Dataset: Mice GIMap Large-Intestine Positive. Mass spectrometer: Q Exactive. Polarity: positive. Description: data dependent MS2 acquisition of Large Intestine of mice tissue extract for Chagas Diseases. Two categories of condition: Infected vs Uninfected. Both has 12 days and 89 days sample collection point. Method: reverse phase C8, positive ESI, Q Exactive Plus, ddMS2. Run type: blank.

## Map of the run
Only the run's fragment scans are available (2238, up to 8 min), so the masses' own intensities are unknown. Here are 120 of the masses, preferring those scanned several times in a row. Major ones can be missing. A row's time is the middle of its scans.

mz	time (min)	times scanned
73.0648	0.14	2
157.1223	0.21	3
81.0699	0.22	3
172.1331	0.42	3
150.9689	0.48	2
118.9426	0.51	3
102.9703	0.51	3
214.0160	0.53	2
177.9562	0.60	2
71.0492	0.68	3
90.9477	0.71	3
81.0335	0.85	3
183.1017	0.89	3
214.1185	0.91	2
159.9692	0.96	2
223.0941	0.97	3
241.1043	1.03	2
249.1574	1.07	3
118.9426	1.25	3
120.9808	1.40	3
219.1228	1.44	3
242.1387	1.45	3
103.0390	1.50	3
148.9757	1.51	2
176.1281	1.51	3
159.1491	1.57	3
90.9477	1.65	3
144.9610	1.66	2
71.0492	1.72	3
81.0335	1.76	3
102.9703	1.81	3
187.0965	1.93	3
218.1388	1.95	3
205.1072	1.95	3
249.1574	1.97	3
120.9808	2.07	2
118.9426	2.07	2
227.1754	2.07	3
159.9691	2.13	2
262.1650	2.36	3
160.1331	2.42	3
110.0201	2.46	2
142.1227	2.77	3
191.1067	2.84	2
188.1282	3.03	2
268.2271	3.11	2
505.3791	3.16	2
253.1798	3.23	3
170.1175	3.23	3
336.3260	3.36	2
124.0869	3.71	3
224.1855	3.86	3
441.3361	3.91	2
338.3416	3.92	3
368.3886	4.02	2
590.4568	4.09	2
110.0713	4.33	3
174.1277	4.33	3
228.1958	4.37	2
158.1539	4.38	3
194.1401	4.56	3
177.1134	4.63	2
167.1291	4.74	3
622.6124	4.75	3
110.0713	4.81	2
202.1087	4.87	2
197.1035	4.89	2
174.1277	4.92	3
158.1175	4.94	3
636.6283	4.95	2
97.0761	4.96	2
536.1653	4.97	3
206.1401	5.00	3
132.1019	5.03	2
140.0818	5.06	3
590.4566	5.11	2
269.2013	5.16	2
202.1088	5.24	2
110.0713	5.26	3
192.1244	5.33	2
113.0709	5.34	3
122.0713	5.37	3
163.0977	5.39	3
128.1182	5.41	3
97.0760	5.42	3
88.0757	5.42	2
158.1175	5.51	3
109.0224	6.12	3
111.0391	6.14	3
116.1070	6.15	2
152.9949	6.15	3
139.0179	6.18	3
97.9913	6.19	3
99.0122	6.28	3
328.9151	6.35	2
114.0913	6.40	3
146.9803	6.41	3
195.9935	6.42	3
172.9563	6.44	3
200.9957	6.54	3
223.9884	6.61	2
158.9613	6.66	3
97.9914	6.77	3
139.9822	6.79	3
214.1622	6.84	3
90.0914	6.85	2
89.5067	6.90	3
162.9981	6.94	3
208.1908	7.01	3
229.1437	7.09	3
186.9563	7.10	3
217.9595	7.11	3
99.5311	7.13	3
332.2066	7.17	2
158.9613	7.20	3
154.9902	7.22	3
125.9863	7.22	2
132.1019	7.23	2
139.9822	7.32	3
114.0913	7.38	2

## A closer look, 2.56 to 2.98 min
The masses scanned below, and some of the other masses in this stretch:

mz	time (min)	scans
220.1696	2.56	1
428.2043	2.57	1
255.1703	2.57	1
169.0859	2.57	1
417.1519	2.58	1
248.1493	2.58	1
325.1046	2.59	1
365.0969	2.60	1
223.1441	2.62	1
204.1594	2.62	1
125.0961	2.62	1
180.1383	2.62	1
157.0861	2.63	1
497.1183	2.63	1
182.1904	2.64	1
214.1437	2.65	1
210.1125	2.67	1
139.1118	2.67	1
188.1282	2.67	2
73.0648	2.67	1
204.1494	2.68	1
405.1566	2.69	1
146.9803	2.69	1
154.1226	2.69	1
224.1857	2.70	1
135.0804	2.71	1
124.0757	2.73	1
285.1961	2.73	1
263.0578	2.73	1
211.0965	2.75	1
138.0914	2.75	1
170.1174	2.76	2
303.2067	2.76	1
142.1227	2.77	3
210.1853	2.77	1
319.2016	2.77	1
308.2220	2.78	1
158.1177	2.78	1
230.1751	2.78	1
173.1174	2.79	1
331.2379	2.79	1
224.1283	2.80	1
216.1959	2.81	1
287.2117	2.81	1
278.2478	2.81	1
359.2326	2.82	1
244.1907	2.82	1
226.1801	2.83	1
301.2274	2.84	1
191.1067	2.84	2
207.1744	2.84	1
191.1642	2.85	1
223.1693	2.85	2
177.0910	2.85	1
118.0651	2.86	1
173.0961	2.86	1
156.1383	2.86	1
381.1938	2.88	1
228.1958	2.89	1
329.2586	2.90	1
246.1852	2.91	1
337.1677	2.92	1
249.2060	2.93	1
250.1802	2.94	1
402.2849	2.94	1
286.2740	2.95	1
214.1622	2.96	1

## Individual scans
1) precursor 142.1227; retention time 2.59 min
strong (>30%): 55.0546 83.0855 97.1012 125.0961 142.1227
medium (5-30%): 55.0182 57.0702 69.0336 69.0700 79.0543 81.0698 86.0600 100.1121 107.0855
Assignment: The ion is C8H16NO+. May be an in-source fragment. (p = 0.99).
Assigned peaks: 55.0182 = C3H3O+ (loss of C5H13N); 55.0546 = C4H7+ (loss of C4H9NO); 57.0702 = C4H9+ (loss of C4H7NO); 69.0336 = C4H5O+ (loss of C4H11N); 69.0700 = C5H9+ (loss of C3H7NO); 79.0543 = C6H7+; 81.0698 = C6H9+ (loss of C2H7NO); 83.0855 = C6H11+ (loss of C2H5NO); 86.0600 = C4H8NO+ (loss of C4H8); 97.1012 = C7H13+ (loss of CH3NO); 100.1121 = C6H14N+ (loss of C2H2O); 107.0855 = C8H11+ (loss of H2O + NH3); 125.0961 = C8H13O+ (loss of NH3); 142.1227 = precursor

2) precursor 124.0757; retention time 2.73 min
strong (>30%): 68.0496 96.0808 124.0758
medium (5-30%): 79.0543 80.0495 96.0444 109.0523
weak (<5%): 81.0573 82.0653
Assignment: Tentative composition C7H10NO+. May be an in-source fragment. (p = 0.76).
Assigned peaks: 68.0496 = C4H6N+ (loss of C3H4O); 79.0543 = C6H7+ (loss of CH3NO); 80.0495 = C5H6N+ (loss of C2H4O); 82.0653 = C5H8N+ (loss of C2H2O); 96.0444 = C5H6NO+ (loss of C2H4); 96.0808 = C6H10N+ (loss of CO); 109.0523 = C6H7NO+•; 124.0758 = precursor

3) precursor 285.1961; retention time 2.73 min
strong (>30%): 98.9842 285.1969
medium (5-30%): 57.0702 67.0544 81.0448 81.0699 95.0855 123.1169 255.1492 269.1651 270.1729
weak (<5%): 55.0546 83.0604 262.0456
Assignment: The ion is C18H25N2O+. This ion alone may not settle the call. (p = 0.93).
Assigned peaks: 55.0546 = C4H7+; 57.0702 = C4H9+; 67.0544 = C5H7+; 81.0448 = C4H5N2+; 81.0699 = C6H9+; 83.0604 = C4H7N2+; 95.0855 = C7H11+; 123.1169 = C9H15+; 255.1492 = C16H19N2O+ (loss of C2H6); 269.1651 = C17H21N2O+ (loss of CH4); 270.1729 = C17H22N2O+•; 285.1969 = precursor

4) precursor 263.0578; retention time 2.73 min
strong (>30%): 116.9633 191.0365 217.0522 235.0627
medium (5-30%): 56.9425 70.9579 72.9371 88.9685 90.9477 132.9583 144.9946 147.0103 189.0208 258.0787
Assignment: Reads as iron adduct ion (FeC9H19O5+). (p = 0.91)

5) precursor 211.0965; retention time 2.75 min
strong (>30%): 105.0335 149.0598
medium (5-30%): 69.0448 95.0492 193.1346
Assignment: [M+H]+ of C11H14O4, probably 2-(2-Hydroxyethoxy)ethyl benzoate, O=C(OCCOCCO)c1ccccc1. (p = 0.73).
Assigned peaks: 95.0492 = C6H7O+; 105.0335 = C7H5O+ benzoyl; 149.0598 = C9H9O2+ (loss of C2H6O2)
Ranked candidates for C11H14O4 [M+H]+: 0.73 2-(2-Hydroxyethoxy)ethyl benzoate, O=C(OCCOCCO)c1ccccc1; 0.27 none of these

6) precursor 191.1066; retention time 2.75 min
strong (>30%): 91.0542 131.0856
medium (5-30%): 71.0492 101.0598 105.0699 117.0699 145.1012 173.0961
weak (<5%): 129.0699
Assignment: The ion is C12H15O2+. (p = 1.00).
Assigned peaks: 71.0492 = C4H7O+; 91.0542 = C7H7+; 101.0598 = C5H9O2+ (loss of C7H6); 105.0699 = C8H9+ (loss of C4H6O2); 117.0699 = C9H9+ (loss of C3H6O2); 129.0699 = C10H9+ (loss of C2H6O2); 131.0856 = C10H11+ (loss of C2H4O2); 145.1012 = C11H13+ (loss of CH2O2); 173.0961 = C12H13O+ (loss of H2O)

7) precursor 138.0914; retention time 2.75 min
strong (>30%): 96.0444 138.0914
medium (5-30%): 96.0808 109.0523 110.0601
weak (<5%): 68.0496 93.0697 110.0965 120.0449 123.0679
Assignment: The ion is C8H12NO+. (p = 1.00).
Assigned peaks: 68.0496 = C4H6N+ (loss of C4H6O); 93.0697 = C7H9+ (loss of CH3NO); 96.0444 = C5H6NO+ (loss of C3H6); 96.0808 = C6H10N+ (loss of C2H2O); 109.0523 = C6H7NO+•; 110.0601 = C6H8NO+ (loss of C2H4); 110.0965 = C7H12N+ (loss of CO); 138.0914 = precursor

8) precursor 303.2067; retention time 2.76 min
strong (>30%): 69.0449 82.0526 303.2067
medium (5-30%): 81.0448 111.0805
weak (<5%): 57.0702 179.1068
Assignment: C18H27N2O2+; most likely C18H26N2O2 as [M+H]+. No structure assigned. (p = 0.97).
Assigned peaks: 57.0702 = C4H9+; 69.0449 = C3H5N2+; 81.0448 = C4H5N2+; 111.0805 = C7H11O+; 179.1068 = C11H15O2+; 303.2067 = precursor

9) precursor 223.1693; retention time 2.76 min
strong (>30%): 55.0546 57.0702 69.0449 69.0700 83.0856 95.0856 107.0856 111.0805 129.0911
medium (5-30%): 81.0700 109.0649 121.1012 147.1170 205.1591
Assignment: The ion is C14H23O2+. (p = 0.96).
Assigned peaks: 55.0546 = C4H7+; 57.0702 = C4H9+; 69.0700 = C5H9+; 81.0700 = C6H9+; 83.0856 = C6H11+; 95.0856 = C7H11+; 107.0856 = C8H11+; 109.0649 = C7H9O+; 111.0805 = C7H11O+; 121.1012 = C9H13+; 129.0911 = C7H13O2+ (loss of C7H10); 147.1170 = C11H15+ (loss of C3H8O2); 205.1591 = C14H21O+ (loss of H2O)

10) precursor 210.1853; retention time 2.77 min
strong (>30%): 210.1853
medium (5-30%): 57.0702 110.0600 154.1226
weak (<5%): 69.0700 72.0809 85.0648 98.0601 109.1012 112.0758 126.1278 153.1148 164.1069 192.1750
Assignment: The ion is C13H24NO+. (p = 0.98).
Assigned peaks: 57.0702 = C4H9+; 69.0700 = C5H9+; 72.0809 = C4H10N+; 85.0648 = C5H9O+; 98.0601 = C5H8NO+; 109.1012 = C8H13+; 110.0600 = C6H8NO+; 112.0758 = C6H10NO+ (loss of C7H14); 126.1278 = C8H16N+ (loss of C5H8O); 154.1226 = C9H16NO+ (loss of C4H8); 192.1750 = C13H22N+ (loss of H2O); 210.1853 = precursor

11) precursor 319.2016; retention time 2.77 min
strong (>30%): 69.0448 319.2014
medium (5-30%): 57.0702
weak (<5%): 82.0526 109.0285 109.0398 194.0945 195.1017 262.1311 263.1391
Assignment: C18H27N2O3+; most likely C18H26N2O3 as [M+H]+. No structure assigned. (p = 0.70).
Assigned peaks: 57.0702 = C4H9+; 69.0448 = C3H5N2+; 109.0285 = C6H5O2+; 109.0398 = C5H5N2O+; 195.1017 = C11H15O3+; 263.1391 = C14H19N2O3+ (loss of C4H8); 319.2014 = precursor

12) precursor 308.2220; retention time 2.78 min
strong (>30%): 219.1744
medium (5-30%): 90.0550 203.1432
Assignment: C18H30NO3+; most likely C18H29NO3 as [M+H]+. No structure assigned. (p = 0.91).
Assigned peaks: 90.0550 = C3H8NO2+; 203.1432 = C14H19O+; 219.1744 = C15H23O+ (loss of C3H7NO2)

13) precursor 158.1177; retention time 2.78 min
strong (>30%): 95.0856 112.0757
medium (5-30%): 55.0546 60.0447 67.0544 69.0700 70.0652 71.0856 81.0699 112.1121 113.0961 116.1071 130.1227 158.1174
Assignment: C8H16NO2+; most likely C8H15NO2 as [M+H]+. No structure assigned. (p = 0.84).
Assigned peaks: 55.0546 = C4H7+; 60.0447 = C2H6NO+ (loss of C6H10O); 67.0544 = C5H7+ (loss of C3H9NO2); 69.0700 = C5H9+ (loss of C3H7NO2); 70.0652 = C4H8N+ (loss of C4H8O2); 71.0856 = C5H11+ (loss of C3H5NO2); 81.0699 = C6H9+ (loss of C2H7NO2); 95.0856 = C7H11+ (loss of CH5NO2); 112.0757 = C6H10NO+ (loss of C2H6O); 112.1121 = C7H14N+ (loss of CH2O2); 113.0961 = C7H13O+ (loss of CH3NO); 116.1071 = C6H14NO+ (loss of C2H2O); 130.1227 = C7H16NO+ (loss of CO); 158.1174 = precursor

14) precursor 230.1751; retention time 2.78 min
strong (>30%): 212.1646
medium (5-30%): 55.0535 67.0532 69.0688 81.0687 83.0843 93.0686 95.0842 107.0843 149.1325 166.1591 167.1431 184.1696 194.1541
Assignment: C12H24NO3+; most likely C12H23NO3 as [M+H]+. No structure assigned. (p = 0.95). Class: Fatty Acyls.
Assigned peaks: 55.0535 = C4H7+; 149.1325 = C11H17+; 166.1591 = C11H20N+ (loss of CH2O2 + H2O); 167.1431 = C11H19O+ (loss of CH5NO2); 184.1696 = C11H22NO+ (loss of CH2O2); 194.1541 = C12H20NO+ (loss of 2 H2O); 212.1646 = C12H22NO2+ (loss of H2O)
Ranked candidates for C12H23NO3 [M+H]+: 0.21 12-amino-12-oxododecanoic acid, NC(=O)CCCCCCCCCCC(=O)O (in silico); 0.79 none of these

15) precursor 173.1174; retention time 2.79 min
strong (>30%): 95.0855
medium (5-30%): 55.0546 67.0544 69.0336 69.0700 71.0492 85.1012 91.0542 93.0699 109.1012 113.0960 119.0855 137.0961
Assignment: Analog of Godecke (O=C1CC2(CCCCC2)CO1); mass difference +18.0106, +H2O. (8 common, 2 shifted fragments) That gives C9H17O3+. Suggests water added: a hydrated form, or a less dehydrated ion of the same compound. The formula is firmer than the structure.
Assigned peaks: 55.0546 = C4H7+; 67.0544 = C5H7+; 91.0542 = C7H7+; 93.0699 = C7H9+; 95.0855 = C7H11+ (loss of C2H6O3); 109.1012 = C8H13+ (loss of CH2O2 + H2O); 113.0960 = C7H13O+ (loss of C2H4O2); 119.0855 = C9H11+ (loss of 3 H2O); 137.0961 = C9H13O+ (loss of 2 H2O)

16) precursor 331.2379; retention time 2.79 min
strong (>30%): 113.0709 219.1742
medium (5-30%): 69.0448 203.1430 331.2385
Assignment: C20H31N2O2+; most likely C20H30N2O2 as [M+H]+. No structure assigned. (p = 0.95). Class: Benzene and substituted derivatives.
Assigned peaks: 69.0448 = C3H5N2+; 113.0709 = C5H9N2O+; 203.1430 = C14H19O+; 219.1742 = C15H23O+; 331.2385 = precursor
Ranked candidates for C20H30N2O2 [M+H]+: 0.21 CC(C)(C)c1cc(COCCn2ccnc2)cc(C(C)(C)C)c1O (in silico); 0.79 none of these

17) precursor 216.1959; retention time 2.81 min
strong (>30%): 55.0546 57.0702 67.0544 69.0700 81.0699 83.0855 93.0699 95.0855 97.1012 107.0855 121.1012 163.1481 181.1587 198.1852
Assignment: The ion is C12H26NO2+. (p = 1.00). Class: Fatty Acyls.
Assigned peaks: 55.0546 = C4H7+; 57.0702 = C4H9+; 67.0544 = C5H7+; 69.0700 = C5H9+; 81.0699 = C6H9+; 83.0855 = C6H11+; 93.0699 = C7H9+; 95.0855 = C7H11+; 97.1012 = C7H13+; 107.0855 = C8H11+; 121.1012 = C9H13+; 163.1481 = C12H19+ (loss of 2 H2O + NH3); 181.1587 = C12H21O+ (loss of H2O + NH3); 198.1852 = C12H24NO+ (loss of H2O)

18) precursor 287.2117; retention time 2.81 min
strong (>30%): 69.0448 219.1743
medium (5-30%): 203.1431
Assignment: [M+H]+ of C18H26N2O, probably 2,6-ditert-butyl-4-(imidazol-1-ylmethyl)phenol, CC(C)(C)c1cc(Cn2ccnc2)cc(C(C)(C)C)c1O. (p = 0.72). Class: Benzene and substituted derivatives.
Assigned peaks: 69.0448 = C3H5N2+; 203.1431 = C14H19O+ (loss of C4H8N2); 219.1743 = C15H23O+ (loss of C3H4N2)
Ranked candidates for C18H26N2O [M+H]+: 0.72 2,6-ditert-butyl-4-(imidazol-1-ylmethyl)phenol, CC(C)(C)c1cc(Cn2ccnc2)cc(C(C)(C)C)c1O; 0.04 2,4-ditert-butyl-6-(imidazol-1-ylmethyl)phenol, CC(C)(C)c1cc(Cn2ccnc2)c(O)c(C(C)(C)C)c1; 0.24 none of these

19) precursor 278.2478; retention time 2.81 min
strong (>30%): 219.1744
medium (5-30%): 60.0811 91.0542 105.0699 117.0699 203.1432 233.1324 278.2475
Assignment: The ion is C18H32NO+. (p = 0.99). Class: Benzene and substituted derivatives.
Assigned peaks: 60.0811 = C3H10N+; 91.0542 = C7H7+; 105.0699 = C8H9+; 117.0699 = C9H9+; 219.1744 = C15H23O+ (loss of C3H9N); 278.2475 = precursor

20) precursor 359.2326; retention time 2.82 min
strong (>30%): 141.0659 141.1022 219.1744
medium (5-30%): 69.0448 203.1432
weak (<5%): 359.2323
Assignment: Tentative composition C21H31N2O3+. This ion alone may not settle the call. (p = 0.89).
Assigned peaks: 69.0448 = C3H5N2+; 141.0659 = C6H9N2O2+; 141.1022 = C7H13N2O+; 203.1432 = C14H19O+; 219.1744 = C15H23O+; 359.2323 = precursor

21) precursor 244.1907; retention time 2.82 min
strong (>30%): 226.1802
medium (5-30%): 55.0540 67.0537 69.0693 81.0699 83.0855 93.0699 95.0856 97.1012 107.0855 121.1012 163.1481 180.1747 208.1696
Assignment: C13H26NO3+; most likely C13H25NO3 as [M+H]+. No structure assigned. (p = 0.99). Class: Fatty Acyls.
Assigned peaks: 55.0540 = C4H7+; 67.0537 = C5H7+; 69.0693 = C5H9+; 81.0699 = C6H9+; 83.0855 = C6H11+; 93.0699 = C7H9+; 95.0856 = C7H11+; 97.1012 = C7H13+; 107.0855 = C8H11+; 121.1012 = C9H13+; 163.1481 = C12H19+; 180.1747 = C12H22N+ (loss of CH2O2 + H2O); 208.1696 = C13H22NO+ (loss of 2 H2O); 226.1802 = C13H24NO2+ (loss of H2O)
Ranked candidates for C13H25NO3 [M+H]+: 0.21 13-amino-13-oxotridecanoic acid, NC(=O)CCCCCCCCCCCC(=O)O (in silico); 0.79 none of these

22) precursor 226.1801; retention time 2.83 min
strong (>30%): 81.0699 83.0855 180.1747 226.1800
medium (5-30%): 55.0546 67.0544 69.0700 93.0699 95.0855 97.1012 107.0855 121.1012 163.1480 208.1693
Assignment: Appears at about the same time as scan 21, and together they fit one molecule, C13H25NO3, as [M+H]+ there and [M+H-H2O]+ here. That would make the ion C13H24NO2+.
Assigned peaks: 55.0546 = C4H7+; 67.0544 = C5H7+; 69.0700 = C5H9+; 81.0699 = C6H9+; 83.0855 = C6H11+; 93.0699 = C7H9+; 95.0855 = C7H11+; 97.1012 = C7H13+; 107.0855 = C8H11+; 121.1012 = C9H13+; 163.1480 = C12H19+ (loss of CH5NO2); 180.1747 = C12H22N+ (loss of CH2O2); 226.1800 = precursor

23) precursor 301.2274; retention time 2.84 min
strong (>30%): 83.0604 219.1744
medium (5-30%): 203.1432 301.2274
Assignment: C19H29N2O+; most likely C19H28N2O as [M+H]+. No structure assigned. (p = 0.82). Class: Benzene and substituted derivatives.
Assigned peaks: 83.0604 = C4H7N2+; 203.1432 = C14H19O+ (loss of C5H10N2); 219.1744 = C15H23O+ (loss of C4H6N2); 301.2274 = precursor
Ranked candidates: 0.13 2,6-ditert-butyl-4-[(2-methylimidazol-1-yl)methyl]phenol, Cc1nccn1Cc1cc(C(C)(C)C)c(O)c(C(C)(C)C)c1 as [M+H]+; 0.09 C[n+]1ccn(Cc2cc(C(C)(C)C)c(O)c(C(C)(C)C)c2)c1 as [M]+; 0.78 none of these

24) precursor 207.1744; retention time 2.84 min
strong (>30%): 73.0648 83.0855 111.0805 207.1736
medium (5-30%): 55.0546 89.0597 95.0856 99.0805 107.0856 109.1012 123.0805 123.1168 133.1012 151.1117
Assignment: The ion is C14H23O+. (p = 1.00).
Assigned peaks: 55.0546 = C4H7+; 73.0648 = C4H9O+; 83.0855 = C6H11+; 95.0856 = C7H11+; 99.0805 = C6H11O+; 107.0856 = C8H11+; 109.1012 = C8H13+ (loss of C6H10O); 111.0805 = C7H11O+ (loss of C7H12); 123.0805 = C8H11O+ (loss of C6H12); 123.1168 = C9H15+ (loss of C5H8O); 133.1012 = C10H13+ (loss of C4H10O); 151.1117 = C10H15O+ (loss of C4H8); 207.1736 = precursor
Ranked candidates for C14H22O [M+H]+: 0.08 CC(=O)C(C)=CC1C(C)=CCCC1(C)C; 0.05 alpha-Irone, CC(=O)C=CC1C(C)=CCC(C)C1(C)C; 0.87 none of these

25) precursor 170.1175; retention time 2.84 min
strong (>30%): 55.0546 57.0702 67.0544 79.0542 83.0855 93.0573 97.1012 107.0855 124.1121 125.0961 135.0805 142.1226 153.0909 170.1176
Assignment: The ion is C9H16NO2+. (p = 1.00).
Assigned peaks: 55.0546 = C4H7+; 57.0702 = C4H9+; 67.0544 = C5H7+; 79.0542 = C6H7+ (loss of C3H9NO2); 83.0855 = C6H11+ (loss of C3H5NO2); 93.0573 = C6H7N+•; 97.1012 = C7H13+ (loss of C2H3NO2); 107.0855 = C8H11+ (loss of CH5NO2); 124.1121 = C8H14N+ (loss of CH2O2); 125.0961 = C8H13O+ (loss of CH3NO); 135.0805 = C9H11O+ (loss of H2O + NH3); 142.1226 = C8H16NO+ (loss of CO); 153.0909 = C9H13O2+ (loss of NH3); 170.1176 = precursor

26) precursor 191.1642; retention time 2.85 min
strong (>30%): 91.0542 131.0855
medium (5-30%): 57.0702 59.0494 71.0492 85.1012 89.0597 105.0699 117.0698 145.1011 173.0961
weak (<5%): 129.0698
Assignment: Tentative composition C10H23O3+. The call may need more than this one scan. Much of the strong signal is not assigned to this ion.

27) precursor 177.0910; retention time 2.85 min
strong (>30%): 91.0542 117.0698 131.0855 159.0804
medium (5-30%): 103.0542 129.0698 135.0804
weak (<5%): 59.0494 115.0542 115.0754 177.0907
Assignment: The ion is C11H13O2+. (p = 1.00).
Assigned peaks: 59.0494 = C3H7O+; 91.0542 = C7H7+ (loss of C4H6O2); 103.0542 = C8H7+ (loss of C3H6O2); 115.0542 = C9H7+ (loss of C2H6O2); 117.0698 = C9H9+ (loss of C2H4O2); 129.0698 = C10H9+ (loss of CH4O2); 131.0855 = C10H11+ (loss of CH2O2); 135.0804 = C9H11O+ (loss of C2H2O); 159.0804 = C11H11O+ (loss of H2O); 177.0907 = precursor

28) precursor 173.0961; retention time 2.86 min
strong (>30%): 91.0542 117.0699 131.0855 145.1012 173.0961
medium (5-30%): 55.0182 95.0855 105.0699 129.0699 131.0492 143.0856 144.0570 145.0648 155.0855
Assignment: The ion is C12H13O+. (p = 1.00).
Assigned peaks: 55.0182 = C3H3O+; 91.0542 = C7H7+ (loss of C5H6O); 105.0699 = C8H9+ (loss of C4H4O); 117.0699 = C9H9+ (loss of C3H4O); 129.0699 = C10H9+ (loss of C2H4O); 131.0492 = C9H7O+ (loss of C3H6); 131.0855 = C10H11+ (loss of C2H2O); 143.0856 = C11H11+ (loss of CH2O); 144.0570 = C10H8O+•; 145.0648 = C10H9O+ (loss of C2H4); 145.1012 = C11H13+ (loss of CO); 155.0855 = C12H11+ (loss of H2O); 173.0961 = precursor

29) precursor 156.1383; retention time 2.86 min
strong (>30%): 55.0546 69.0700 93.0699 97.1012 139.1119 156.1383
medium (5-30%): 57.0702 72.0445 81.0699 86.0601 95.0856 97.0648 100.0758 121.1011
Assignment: The ion is C9H18NO+. (p = 0.99).
Assigned peaks: 55.0546 = C4H7+; 57.0702 = C4H9+ (loss of C5H9NO); 69.0700 = C5H9+ (loss of C4H9NO); 72.0445 = C3H6NO+ (loss of C6H12); 81.0699 = C6H9+ (loss of C3H9NO); 86.0601 = C4H8NO+ (loss of C5H10); 93.0699 = C7H9+; 95.0856 = C7H11+ (loss of C2H7NO); 97.0648 = C6H9O+ (loss of C3H9N); 97.1012 = C7H13+ (loss of C2H5NO); 100.0758 = C5H10NO+ (loss of C4H8); 121.1011 = C9H13+ (loss of H2O + NH3); 139.1119 = C9H15O+ (loss of NH3); 156.1383 = precursor

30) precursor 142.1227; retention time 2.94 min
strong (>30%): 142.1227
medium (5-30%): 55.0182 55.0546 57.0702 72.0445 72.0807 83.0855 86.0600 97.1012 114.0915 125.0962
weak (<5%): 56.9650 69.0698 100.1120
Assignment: The ion is C8H16NO+. May be an in-source fragment. (p = 1.00).
Assigned peaks: 55.0182 = C3H3O+ (loss of C5H13N); 55.0546 = C4H7+ (loss of C4H9NO); 57.0702 = C4H9+ (loss of C4H7NO); 69.0698 = C5H9+ (loss of C3H7NO); 72.0445 = C3H6NO+ (loss of C5H10); 72.0807 = C4H10N+ (loss of C4H6O); 83.0855 = C6H11+ (loss of C2H5NO); 86.0600 = C4H8NO+ (loss of C4H8); 97.1012 = C7H13+ (loss of CH3NO); 100.1120 = C6H14N+ (loss of C2H2O); 114.0915 = C6H12NO+ (loss of C2H4); 125.0962 = C8H13O+ (loss of NH3); 142.1227 = precursor

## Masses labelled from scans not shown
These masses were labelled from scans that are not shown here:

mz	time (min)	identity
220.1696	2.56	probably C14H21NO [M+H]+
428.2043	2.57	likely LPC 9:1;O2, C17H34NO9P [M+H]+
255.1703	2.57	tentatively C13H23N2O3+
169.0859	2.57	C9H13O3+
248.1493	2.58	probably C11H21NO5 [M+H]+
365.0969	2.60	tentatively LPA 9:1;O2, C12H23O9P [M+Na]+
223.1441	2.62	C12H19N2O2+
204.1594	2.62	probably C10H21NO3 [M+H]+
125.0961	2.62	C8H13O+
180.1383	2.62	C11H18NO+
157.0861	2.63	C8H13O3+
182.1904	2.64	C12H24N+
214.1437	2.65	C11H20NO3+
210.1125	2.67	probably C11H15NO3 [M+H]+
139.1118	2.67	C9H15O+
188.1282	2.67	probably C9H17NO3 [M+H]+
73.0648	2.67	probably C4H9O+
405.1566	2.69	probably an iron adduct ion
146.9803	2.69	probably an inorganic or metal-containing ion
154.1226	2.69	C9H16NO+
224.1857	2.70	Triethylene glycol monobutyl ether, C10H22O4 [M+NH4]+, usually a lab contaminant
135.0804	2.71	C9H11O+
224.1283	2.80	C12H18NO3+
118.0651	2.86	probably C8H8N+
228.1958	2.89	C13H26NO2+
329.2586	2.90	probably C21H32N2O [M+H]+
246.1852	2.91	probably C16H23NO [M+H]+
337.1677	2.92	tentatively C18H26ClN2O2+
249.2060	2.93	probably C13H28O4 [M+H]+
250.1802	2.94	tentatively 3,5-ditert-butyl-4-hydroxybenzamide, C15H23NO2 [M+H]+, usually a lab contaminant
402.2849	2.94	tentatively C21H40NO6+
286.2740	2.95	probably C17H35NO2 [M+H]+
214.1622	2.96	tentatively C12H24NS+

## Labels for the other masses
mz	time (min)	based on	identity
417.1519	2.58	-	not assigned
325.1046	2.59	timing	probably [M+H-H2O]+ of the molecule that gives 365.0969 (tentatively LPA 9:1;O2)
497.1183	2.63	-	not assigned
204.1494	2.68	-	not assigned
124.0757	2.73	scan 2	tentatively C7H10NO+
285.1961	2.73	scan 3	probably C18H25N2O+
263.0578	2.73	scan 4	probably an iron adduct ion
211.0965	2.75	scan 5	likely 2-(2-Hydroxyethoxy)ethyl benzoate, C11H14O4 [M+H]+, usually a lab contaminant
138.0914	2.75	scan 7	C8H12NO+
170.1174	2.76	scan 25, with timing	probably [M+H-H2O]+ of the molecule that gives 188.1282 (C9H17NO3)
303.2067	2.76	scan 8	probably C18H26N2O2 [M+H]+
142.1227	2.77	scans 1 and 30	C8H16NO+
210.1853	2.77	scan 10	C13H24NO+
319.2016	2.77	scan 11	probably C18H26N2O3 [M+H]+
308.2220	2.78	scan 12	probably C18H29NO3 [M+H]+
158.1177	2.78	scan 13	probably C8H15NO2 [M+H]+
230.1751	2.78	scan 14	probably C12H23NO3 [M+H]+
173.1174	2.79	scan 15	C9H17O3+
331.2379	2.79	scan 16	probably C20H30N2O2 [M+H]+
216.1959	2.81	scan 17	C12H26NO2+
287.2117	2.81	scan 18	likely 2,6-ditert-butyl-4-(imidazol-1-ylmethyl)phenol, C18H26N2O [M+H]+
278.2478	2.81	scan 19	C18H32NO+
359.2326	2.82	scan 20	tentatively C21H31N2O3+
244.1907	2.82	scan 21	probably C13H25NO3 [M+H]+
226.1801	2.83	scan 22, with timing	probably [M+H-H2O]+ of the molecule that gives 244.1907 (C13H25NO3)
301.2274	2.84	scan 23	probably C19H28N2O [M+H]+
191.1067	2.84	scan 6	C12H15O2+
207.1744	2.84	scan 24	C14H23O+
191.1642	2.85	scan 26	tentatively C10H23O3+ (the spectrum may be mixed)
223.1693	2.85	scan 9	C14H23O2+
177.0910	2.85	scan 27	C11H13O2+
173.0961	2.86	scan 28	C12H13O+
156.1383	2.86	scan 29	C9H18NO+
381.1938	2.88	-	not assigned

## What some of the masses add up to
- At 2.60 min, 2 masses probably come from one molecule, tentatively LPA 9:1;O2 (C12H23O9P): 365.0969 [M+Na]+ and 325.1046 [M+H-H2O]+.
- At 2.67 min, 2 masses probably come from one molecule, C9H17NO3: 188.1282 [M+H]+ and 170.1174 [M+H-H2O]+.
- At 2.82 min, 2 masses probably come from one molecule, C13H25NO3: 244.1907 [M+H]+ and 226.1801 [M+H-H2O]+.